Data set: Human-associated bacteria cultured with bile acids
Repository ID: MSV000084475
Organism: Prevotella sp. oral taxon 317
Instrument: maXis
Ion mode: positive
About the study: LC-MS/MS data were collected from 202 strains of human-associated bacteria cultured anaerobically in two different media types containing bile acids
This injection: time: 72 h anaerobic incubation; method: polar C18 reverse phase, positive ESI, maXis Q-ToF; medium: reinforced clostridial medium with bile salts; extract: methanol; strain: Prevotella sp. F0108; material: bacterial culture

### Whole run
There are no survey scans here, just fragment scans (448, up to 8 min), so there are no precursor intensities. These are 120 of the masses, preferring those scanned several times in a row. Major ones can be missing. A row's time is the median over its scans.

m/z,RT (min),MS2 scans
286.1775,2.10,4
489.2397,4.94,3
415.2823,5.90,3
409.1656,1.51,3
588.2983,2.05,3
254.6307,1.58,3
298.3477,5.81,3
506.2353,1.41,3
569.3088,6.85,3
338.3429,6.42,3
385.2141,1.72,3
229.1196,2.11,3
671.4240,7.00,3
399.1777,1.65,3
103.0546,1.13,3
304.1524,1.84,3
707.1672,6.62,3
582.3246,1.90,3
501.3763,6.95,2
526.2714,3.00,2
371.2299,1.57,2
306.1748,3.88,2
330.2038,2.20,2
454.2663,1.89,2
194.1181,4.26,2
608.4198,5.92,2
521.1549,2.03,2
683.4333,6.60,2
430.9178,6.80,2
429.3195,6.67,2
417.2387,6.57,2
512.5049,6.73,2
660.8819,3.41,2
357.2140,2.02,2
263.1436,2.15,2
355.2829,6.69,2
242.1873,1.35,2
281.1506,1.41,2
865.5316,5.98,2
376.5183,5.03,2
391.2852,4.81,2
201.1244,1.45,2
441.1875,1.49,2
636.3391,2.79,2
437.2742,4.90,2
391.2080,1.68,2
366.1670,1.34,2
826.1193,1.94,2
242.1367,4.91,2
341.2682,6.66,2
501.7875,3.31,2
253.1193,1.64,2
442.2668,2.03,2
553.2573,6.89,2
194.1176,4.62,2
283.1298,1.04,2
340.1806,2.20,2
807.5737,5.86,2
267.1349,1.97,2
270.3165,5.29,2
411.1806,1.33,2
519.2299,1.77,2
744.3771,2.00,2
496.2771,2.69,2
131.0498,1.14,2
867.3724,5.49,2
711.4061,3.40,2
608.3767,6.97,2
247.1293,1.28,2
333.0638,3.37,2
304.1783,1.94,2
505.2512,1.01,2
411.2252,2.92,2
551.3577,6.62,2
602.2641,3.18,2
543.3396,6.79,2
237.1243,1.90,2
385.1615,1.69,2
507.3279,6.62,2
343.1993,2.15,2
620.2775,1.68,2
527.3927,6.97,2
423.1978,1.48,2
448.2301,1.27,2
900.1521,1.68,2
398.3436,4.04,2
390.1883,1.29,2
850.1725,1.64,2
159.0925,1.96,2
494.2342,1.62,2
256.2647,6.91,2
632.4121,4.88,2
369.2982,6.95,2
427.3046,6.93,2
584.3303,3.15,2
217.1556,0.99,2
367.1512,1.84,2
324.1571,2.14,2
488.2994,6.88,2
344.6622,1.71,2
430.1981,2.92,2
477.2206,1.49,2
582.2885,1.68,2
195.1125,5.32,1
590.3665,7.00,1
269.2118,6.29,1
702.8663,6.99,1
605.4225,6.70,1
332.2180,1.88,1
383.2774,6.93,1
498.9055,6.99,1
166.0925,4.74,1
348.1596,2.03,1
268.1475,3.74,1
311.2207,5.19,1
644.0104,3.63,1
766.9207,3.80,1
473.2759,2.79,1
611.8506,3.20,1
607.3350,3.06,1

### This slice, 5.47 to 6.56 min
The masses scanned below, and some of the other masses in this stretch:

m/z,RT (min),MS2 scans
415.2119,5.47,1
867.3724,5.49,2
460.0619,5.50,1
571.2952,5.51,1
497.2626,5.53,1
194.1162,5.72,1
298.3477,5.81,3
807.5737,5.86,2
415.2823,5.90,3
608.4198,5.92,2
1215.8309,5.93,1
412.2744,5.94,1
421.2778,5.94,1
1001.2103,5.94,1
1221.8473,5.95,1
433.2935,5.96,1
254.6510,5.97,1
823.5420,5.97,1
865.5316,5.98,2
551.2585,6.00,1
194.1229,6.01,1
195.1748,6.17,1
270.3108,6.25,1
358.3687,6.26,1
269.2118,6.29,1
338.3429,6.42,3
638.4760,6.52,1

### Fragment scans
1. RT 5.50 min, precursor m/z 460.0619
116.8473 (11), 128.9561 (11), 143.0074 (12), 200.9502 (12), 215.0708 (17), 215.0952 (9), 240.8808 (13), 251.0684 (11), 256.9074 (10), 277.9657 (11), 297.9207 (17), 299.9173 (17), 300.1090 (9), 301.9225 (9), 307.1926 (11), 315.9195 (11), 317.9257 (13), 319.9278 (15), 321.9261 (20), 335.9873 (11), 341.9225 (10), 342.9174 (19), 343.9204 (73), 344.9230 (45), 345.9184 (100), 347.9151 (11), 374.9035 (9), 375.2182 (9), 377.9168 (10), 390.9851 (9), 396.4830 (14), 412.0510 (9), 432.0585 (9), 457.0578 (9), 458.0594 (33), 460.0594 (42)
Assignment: Reads as inorganic or metal-containing ion.

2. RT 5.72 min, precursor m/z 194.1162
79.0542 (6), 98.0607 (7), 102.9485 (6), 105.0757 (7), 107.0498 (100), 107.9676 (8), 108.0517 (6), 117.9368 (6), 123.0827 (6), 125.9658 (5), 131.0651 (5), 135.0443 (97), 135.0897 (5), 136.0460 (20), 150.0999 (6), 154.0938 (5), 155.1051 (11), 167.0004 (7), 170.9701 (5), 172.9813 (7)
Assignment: The ion is C11H16NO2+. A better scan would help confirm this.
Assigned peaks:
135.0443 C8H7O2+
107.0498 C7H7O+
98.0607 C5H8NO+
79.0542 C6H7+

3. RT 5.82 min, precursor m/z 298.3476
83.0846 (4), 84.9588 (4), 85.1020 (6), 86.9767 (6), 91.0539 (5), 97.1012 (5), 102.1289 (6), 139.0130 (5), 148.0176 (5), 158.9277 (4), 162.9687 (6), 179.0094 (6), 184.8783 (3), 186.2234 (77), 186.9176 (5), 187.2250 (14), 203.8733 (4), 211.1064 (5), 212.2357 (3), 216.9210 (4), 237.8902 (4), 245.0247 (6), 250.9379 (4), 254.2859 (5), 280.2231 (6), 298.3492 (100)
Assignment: Fragments with one fitting formula: 97.1012 C7H13+, 91.0539 C7H7+, 85.1020 C6H13+.

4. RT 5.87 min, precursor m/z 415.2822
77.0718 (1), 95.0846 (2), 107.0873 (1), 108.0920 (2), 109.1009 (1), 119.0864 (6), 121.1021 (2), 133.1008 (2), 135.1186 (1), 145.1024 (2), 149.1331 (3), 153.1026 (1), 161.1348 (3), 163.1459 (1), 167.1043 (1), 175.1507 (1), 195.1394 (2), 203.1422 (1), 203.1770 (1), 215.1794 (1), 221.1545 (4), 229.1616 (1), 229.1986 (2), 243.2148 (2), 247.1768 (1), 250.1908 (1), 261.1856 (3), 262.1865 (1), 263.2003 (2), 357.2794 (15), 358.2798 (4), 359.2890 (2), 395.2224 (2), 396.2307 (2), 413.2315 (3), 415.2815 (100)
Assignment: Tentatively Deoxycholic acid, CC(CCC(=O)O)C1CCC2C3CCC4CC(O)CCC4(C)C3CC(O)C12C or a related isomer (C24H40O4, [M+Na]+). Class: Steroids and steroid derivatives.
Assigned peaks:
415.2815 C24H40NaO4+ (precursor)
357.2794 C24H37O2+
263.2003 C17H27O2+
261.1856 C17H25O2+
221.1545 C14H21O2+
215.1794 C16H23+
203.1422 C14H19O+
167.1043 C8H16NaO2+
149.1331 C11H17+
133.1008 C10H13+
121.1021 C9H13+
119.0864 C9H11+
109.1009 C8H13+
95.0846 C7H11+
Structure candidates for C24H40O4 [M+Na]+, most likely first:
10% Deoxycholic acid, CC(CCC(=O)O)C1CCC2C3CCC4CC(O)CCC4(C)C3CC(O)C12C
4% 1beta,3alpha-Dihydroxy-5beta-cholan-24-oic Acid, CC(CCC(=O)O)C1CCC2C3CCC4CC(O)CC(O)C4(C)C3CCC12C
4% Hyodeoxycholic acid, CC(CCC(=O)O)C1CCC2C3CC(O)C4CC(O)CCC4(C)C3CCC12C
4% ChenoDeoxyCholic acid, CC(CCC(=O)O)C1CCC2C3C(O)CC4CC(O)CCC4(C)C3CCC12C
78% something else

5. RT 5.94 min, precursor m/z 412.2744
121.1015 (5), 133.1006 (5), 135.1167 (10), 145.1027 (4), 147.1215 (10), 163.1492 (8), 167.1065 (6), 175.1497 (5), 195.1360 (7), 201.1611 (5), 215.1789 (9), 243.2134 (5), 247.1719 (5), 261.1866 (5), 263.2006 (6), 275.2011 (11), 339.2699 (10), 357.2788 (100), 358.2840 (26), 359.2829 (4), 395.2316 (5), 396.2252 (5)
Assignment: Fragments with one fitting formula: 135.1167 C10H15+, 121.1015 C9H13+.

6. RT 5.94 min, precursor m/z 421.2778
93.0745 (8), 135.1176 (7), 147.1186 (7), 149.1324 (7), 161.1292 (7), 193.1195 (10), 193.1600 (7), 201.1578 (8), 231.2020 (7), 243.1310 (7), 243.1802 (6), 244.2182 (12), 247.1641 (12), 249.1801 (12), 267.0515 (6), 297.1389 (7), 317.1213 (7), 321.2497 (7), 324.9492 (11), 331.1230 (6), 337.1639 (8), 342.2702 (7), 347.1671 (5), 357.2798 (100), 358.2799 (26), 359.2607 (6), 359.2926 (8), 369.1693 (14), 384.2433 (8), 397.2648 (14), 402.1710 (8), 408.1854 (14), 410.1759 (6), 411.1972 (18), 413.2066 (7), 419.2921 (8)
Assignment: Fragments with one fitting formula: 149.1324 C11H17+, 135.1176 C10H15+.

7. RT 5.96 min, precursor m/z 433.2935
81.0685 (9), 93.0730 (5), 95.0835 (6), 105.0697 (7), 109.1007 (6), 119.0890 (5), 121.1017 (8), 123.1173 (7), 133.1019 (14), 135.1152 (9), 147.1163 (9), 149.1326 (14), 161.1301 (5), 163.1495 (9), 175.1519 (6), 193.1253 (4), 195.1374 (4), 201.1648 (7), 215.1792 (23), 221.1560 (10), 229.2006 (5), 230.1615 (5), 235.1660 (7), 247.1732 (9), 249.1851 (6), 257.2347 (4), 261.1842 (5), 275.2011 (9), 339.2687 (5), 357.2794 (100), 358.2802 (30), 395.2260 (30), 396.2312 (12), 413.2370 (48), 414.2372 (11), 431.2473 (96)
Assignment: The ion is C24H42NaO5+. This ion alone may not settle the call. Much of the strong signal is not assigned to this ion.

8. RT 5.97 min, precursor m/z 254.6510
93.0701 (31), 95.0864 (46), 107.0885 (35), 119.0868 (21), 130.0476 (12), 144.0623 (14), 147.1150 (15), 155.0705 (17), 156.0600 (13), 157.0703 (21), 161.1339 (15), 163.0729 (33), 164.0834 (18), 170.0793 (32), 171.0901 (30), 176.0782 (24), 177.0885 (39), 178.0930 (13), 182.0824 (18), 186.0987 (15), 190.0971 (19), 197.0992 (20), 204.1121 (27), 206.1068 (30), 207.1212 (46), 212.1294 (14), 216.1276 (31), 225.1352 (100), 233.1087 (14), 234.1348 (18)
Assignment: Unknown.

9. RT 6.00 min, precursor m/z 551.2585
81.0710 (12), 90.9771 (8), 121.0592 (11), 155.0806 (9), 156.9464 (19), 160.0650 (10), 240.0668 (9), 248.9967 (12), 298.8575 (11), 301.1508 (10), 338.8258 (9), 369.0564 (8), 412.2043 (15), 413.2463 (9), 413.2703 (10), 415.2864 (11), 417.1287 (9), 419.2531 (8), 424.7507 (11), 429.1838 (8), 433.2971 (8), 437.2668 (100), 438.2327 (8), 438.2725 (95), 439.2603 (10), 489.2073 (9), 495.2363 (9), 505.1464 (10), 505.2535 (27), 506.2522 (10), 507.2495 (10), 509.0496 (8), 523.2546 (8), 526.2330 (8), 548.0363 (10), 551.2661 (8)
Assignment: Tentative composition C30H40NaO8+. A better scan would help confirm this.

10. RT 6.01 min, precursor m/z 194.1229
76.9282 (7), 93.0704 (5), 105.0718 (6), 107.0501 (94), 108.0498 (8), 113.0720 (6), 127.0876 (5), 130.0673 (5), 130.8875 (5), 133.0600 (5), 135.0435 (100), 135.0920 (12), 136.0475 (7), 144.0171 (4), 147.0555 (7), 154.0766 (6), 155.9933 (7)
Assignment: Not annotated.

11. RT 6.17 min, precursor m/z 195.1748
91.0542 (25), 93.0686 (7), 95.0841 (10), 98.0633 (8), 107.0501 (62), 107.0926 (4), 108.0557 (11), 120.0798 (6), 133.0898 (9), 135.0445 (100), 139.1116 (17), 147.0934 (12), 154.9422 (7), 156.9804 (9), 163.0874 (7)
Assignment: Likely formula C13H22O ([M+H]+, ion C13H23O+).

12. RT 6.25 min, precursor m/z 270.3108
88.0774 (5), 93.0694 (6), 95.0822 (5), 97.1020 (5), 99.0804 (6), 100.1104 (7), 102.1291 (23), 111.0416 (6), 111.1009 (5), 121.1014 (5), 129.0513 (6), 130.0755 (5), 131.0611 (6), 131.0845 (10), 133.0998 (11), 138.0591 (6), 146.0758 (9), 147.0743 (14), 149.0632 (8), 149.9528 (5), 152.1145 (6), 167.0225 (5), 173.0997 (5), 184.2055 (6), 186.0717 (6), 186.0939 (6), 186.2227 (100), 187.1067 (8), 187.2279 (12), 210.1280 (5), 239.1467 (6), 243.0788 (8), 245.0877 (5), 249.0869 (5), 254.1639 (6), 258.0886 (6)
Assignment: Not annotated.

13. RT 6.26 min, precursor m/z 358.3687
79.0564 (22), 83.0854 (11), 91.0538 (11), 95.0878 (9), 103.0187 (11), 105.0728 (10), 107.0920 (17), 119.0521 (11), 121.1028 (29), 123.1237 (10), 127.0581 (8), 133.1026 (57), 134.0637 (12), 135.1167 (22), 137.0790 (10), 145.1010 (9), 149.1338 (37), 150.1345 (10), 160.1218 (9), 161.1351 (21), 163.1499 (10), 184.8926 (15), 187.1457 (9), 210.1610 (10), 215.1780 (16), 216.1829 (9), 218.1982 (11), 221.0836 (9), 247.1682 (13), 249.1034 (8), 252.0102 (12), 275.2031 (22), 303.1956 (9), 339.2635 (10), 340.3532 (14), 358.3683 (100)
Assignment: Tentative composition C22H48NO2+. A better scan would help confirm this.

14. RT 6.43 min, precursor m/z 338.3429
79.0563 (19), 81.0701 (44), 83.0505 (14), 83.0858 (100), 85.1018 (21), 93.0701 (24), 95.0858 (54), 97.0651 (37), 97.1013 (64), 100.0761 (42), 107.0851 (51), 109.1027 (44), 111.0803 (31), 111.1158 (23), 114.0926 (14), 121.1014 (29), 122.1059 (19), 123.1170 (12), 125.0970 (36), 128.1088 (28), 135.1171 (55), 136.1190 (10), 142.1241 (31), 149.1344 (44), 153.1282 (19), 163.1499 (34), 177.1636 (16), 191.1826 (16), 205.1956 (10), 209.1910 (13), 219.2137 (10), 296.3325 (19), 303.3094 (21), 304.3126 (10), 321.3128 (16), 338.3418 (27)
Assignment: Likely formula C22H43NO ([M+H]+, ion C22H44NO+). Class: Fatty Acyls.
Assigned peaks:
338.3418 C22H44NO+ (precursor)
296.3325 C20H42N+
209.1910 C14H25O+
177.1636 C13H21+
153.1282 C10H17O+
135.1171 C10H15+
125.0970 C8H13O+
123.1170 C9H15+
121.1014 C9H13+
111.1158 C8H15+
111.0803 C7H11O+
107.0851 C8H11+
100.0761 C5H10NO+
97.1013 C7H13+
97.0651 C6H9O+
95.0858 C7H11+
93.0701 C7H9+
85.1018 C6H13+
83.0858 C6H11+
81.0701 C6H9+

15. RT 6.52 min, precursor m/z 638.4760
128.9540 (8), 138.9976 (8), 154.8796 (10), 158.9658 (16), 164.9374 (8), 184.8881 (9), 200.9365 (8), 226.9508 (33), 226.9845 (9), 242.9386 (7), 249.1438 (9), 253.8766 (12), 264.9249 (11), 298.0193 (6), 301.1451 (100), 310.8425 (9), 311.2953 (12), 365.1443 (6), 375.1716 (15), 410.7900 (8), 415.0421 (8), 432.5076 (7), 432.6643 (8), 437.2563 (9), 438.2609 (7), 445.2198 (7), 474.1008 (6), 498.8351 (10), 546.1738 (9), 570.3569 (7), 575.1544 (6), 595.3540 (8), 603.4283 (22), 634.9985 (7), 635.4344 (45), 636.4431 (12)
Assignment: Tentative composition C33H69NO8P+. A better scan would help confirm this. Much of the strong signal is not assigned to this ion.

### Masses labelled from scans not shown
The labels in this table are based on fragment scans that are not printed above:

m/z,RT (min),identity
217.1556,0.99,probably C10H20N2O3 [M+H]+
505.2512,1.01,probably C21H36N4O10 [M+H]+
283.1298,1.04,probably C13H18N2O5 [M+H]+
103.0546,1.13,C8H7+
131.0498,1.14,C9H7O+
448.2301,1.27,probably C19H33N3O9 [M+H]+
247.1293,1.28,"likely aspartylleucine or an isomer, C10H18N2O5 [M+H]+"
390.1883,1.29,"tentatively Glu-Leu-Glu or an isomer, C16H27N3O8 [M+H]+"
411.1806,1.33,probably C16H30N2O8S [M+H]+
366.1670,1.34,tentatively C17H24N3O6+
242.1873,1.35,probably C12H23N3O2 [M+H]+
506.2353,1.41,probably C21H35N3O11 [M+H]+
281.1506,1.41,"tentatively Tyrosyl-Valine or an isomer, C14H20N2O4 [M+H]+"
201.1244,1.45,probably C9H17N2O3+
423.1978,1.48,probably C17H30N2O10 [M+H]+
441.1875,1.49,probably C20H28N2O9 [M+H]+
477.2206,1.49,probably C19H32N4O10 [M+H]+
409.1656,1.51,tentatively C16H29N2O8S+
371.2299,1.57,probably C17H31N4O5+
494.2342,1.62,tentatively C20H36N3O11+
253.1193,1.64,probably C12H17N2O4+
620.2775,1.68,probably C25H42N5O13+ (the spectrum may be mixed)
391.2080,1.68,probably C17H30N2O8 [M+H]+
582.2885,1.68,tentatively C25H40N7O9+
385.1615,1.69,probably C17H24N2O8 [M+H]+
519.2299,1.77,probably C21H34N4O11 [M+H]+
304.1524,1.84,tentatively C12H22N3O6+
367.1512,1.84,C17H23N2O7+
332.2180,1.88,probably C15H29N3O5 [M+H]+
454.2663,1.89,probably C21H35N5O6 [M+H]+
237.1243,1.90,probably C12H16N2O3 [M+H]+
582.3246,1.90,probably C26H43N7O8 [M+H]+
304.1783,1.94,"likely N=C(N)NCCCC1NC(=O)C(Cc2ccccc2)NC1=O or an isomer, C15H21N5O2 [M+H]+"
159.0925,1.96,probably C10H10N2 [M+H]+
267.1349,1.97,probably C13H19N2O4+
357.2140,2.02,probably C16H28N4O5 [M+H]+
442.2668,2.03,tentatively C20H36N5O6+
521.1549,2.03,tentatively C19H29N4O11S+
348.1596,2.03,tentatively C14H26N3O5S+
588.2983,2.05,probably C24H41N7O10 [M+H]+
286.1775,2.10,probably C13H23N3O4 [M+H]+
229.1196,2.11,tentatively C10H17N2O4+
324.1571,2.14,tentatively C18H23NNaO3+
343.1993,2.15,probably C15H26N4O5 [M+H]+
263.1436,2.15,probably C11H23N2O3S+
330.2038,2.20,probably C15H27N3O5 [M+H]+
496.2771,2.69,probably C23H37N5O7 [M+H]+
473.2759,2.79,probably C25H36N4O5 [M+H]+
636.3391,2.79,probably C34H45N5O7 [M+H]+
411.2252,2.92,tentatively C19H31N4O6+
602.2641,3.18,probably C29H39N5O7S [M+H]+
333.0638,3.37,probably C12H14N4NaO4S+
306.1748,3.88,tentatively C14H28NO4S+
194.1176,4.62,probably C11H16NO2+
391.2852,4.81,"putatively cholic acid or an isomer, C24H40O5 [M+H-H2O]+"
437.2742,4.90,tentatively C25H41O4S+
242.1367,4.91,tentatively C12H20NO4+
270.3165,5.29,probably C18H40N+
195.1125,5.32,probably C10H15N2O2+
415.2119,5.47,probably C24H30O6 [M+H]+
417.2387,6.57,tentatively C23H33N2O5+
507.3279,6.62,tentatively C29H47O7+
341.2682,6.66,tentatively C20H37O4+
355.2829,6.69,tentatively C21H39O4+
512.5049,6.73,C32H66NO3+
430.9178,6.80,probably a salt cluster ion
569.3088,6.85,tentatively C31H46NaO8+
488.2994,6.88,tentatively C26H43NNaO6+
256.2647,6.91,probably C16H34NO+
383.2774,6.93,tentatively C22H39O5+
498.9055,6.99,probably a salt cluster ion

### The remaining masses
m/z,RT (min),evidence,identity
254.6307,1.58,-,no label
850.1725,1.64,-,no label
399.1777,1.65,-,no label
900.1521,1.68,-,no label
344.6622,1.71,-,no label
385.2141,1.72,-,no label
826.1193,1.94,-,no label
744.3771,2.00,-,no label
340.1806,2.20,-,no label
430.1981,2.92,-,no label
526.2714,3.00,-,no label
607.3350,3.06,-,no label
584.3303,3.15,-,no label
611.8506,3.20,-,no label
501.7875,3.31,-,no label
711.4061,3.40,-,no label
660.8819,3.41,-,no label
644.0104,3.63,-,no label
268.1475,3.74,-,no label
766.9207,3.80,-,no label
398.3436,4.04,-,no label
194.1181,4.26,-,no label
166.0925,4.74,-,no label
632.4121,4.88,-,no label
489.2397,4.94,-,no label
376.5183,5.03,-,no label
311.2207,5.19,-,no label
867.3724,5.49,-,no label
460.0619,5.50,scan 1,probably an inorganic or metal-containing ion
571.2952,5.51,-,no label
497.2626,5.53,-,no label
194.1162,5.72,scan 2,probably C11H16NO2+
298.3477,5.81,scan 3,no label
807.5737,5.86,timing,probably [2M+Na]+ of the molecule that gives 415.2823 (tentatively Deoxycholic acid or an isomer)
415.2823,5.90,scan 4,"tentatively Deoxycholic acid or an isomer, C24H40O4 [M+Na]+"
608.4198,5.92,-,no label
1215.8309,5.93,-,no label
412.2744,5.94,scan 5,no label
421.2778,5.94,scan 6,no label
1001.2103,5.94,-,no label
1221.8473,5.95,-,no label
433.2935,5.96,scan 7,probably C24H42NaO5+ (the spectrum may be mixed)
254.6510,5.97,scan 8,no label
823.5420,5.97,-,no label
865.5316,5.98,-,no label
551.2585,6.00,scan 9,tentatively C30H40NaO8+
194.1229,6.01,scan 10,no label
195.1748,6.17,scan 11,probably C13H22O [M+H]+
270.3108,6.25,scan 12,no label
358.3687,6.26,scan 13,tentatively C22H48NO2+
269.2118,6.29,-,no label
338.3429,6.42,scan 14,probably C22H43NO [M+H]+
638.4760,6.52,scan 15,tentatively C33H69NO8P+ (the spectrum may be mixed)
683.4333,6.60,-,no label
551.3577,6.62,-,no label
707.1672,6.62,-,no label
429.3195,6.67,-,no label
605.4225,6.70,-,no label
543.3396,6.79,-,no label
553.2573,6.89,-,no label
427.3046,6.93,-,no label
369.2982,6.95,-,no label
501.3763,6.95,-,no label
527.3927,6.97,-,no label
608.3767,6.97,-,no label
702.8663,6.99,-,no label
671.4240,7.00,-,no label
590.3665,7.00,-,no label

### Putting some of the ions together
- At 5.90 min, 2 masses probably come from one molecule, tentatively Deoxycholic acid or an isomer (C24H40O4): 415.2823 [M+Na]+ and 807.5737 [2M+Na]+.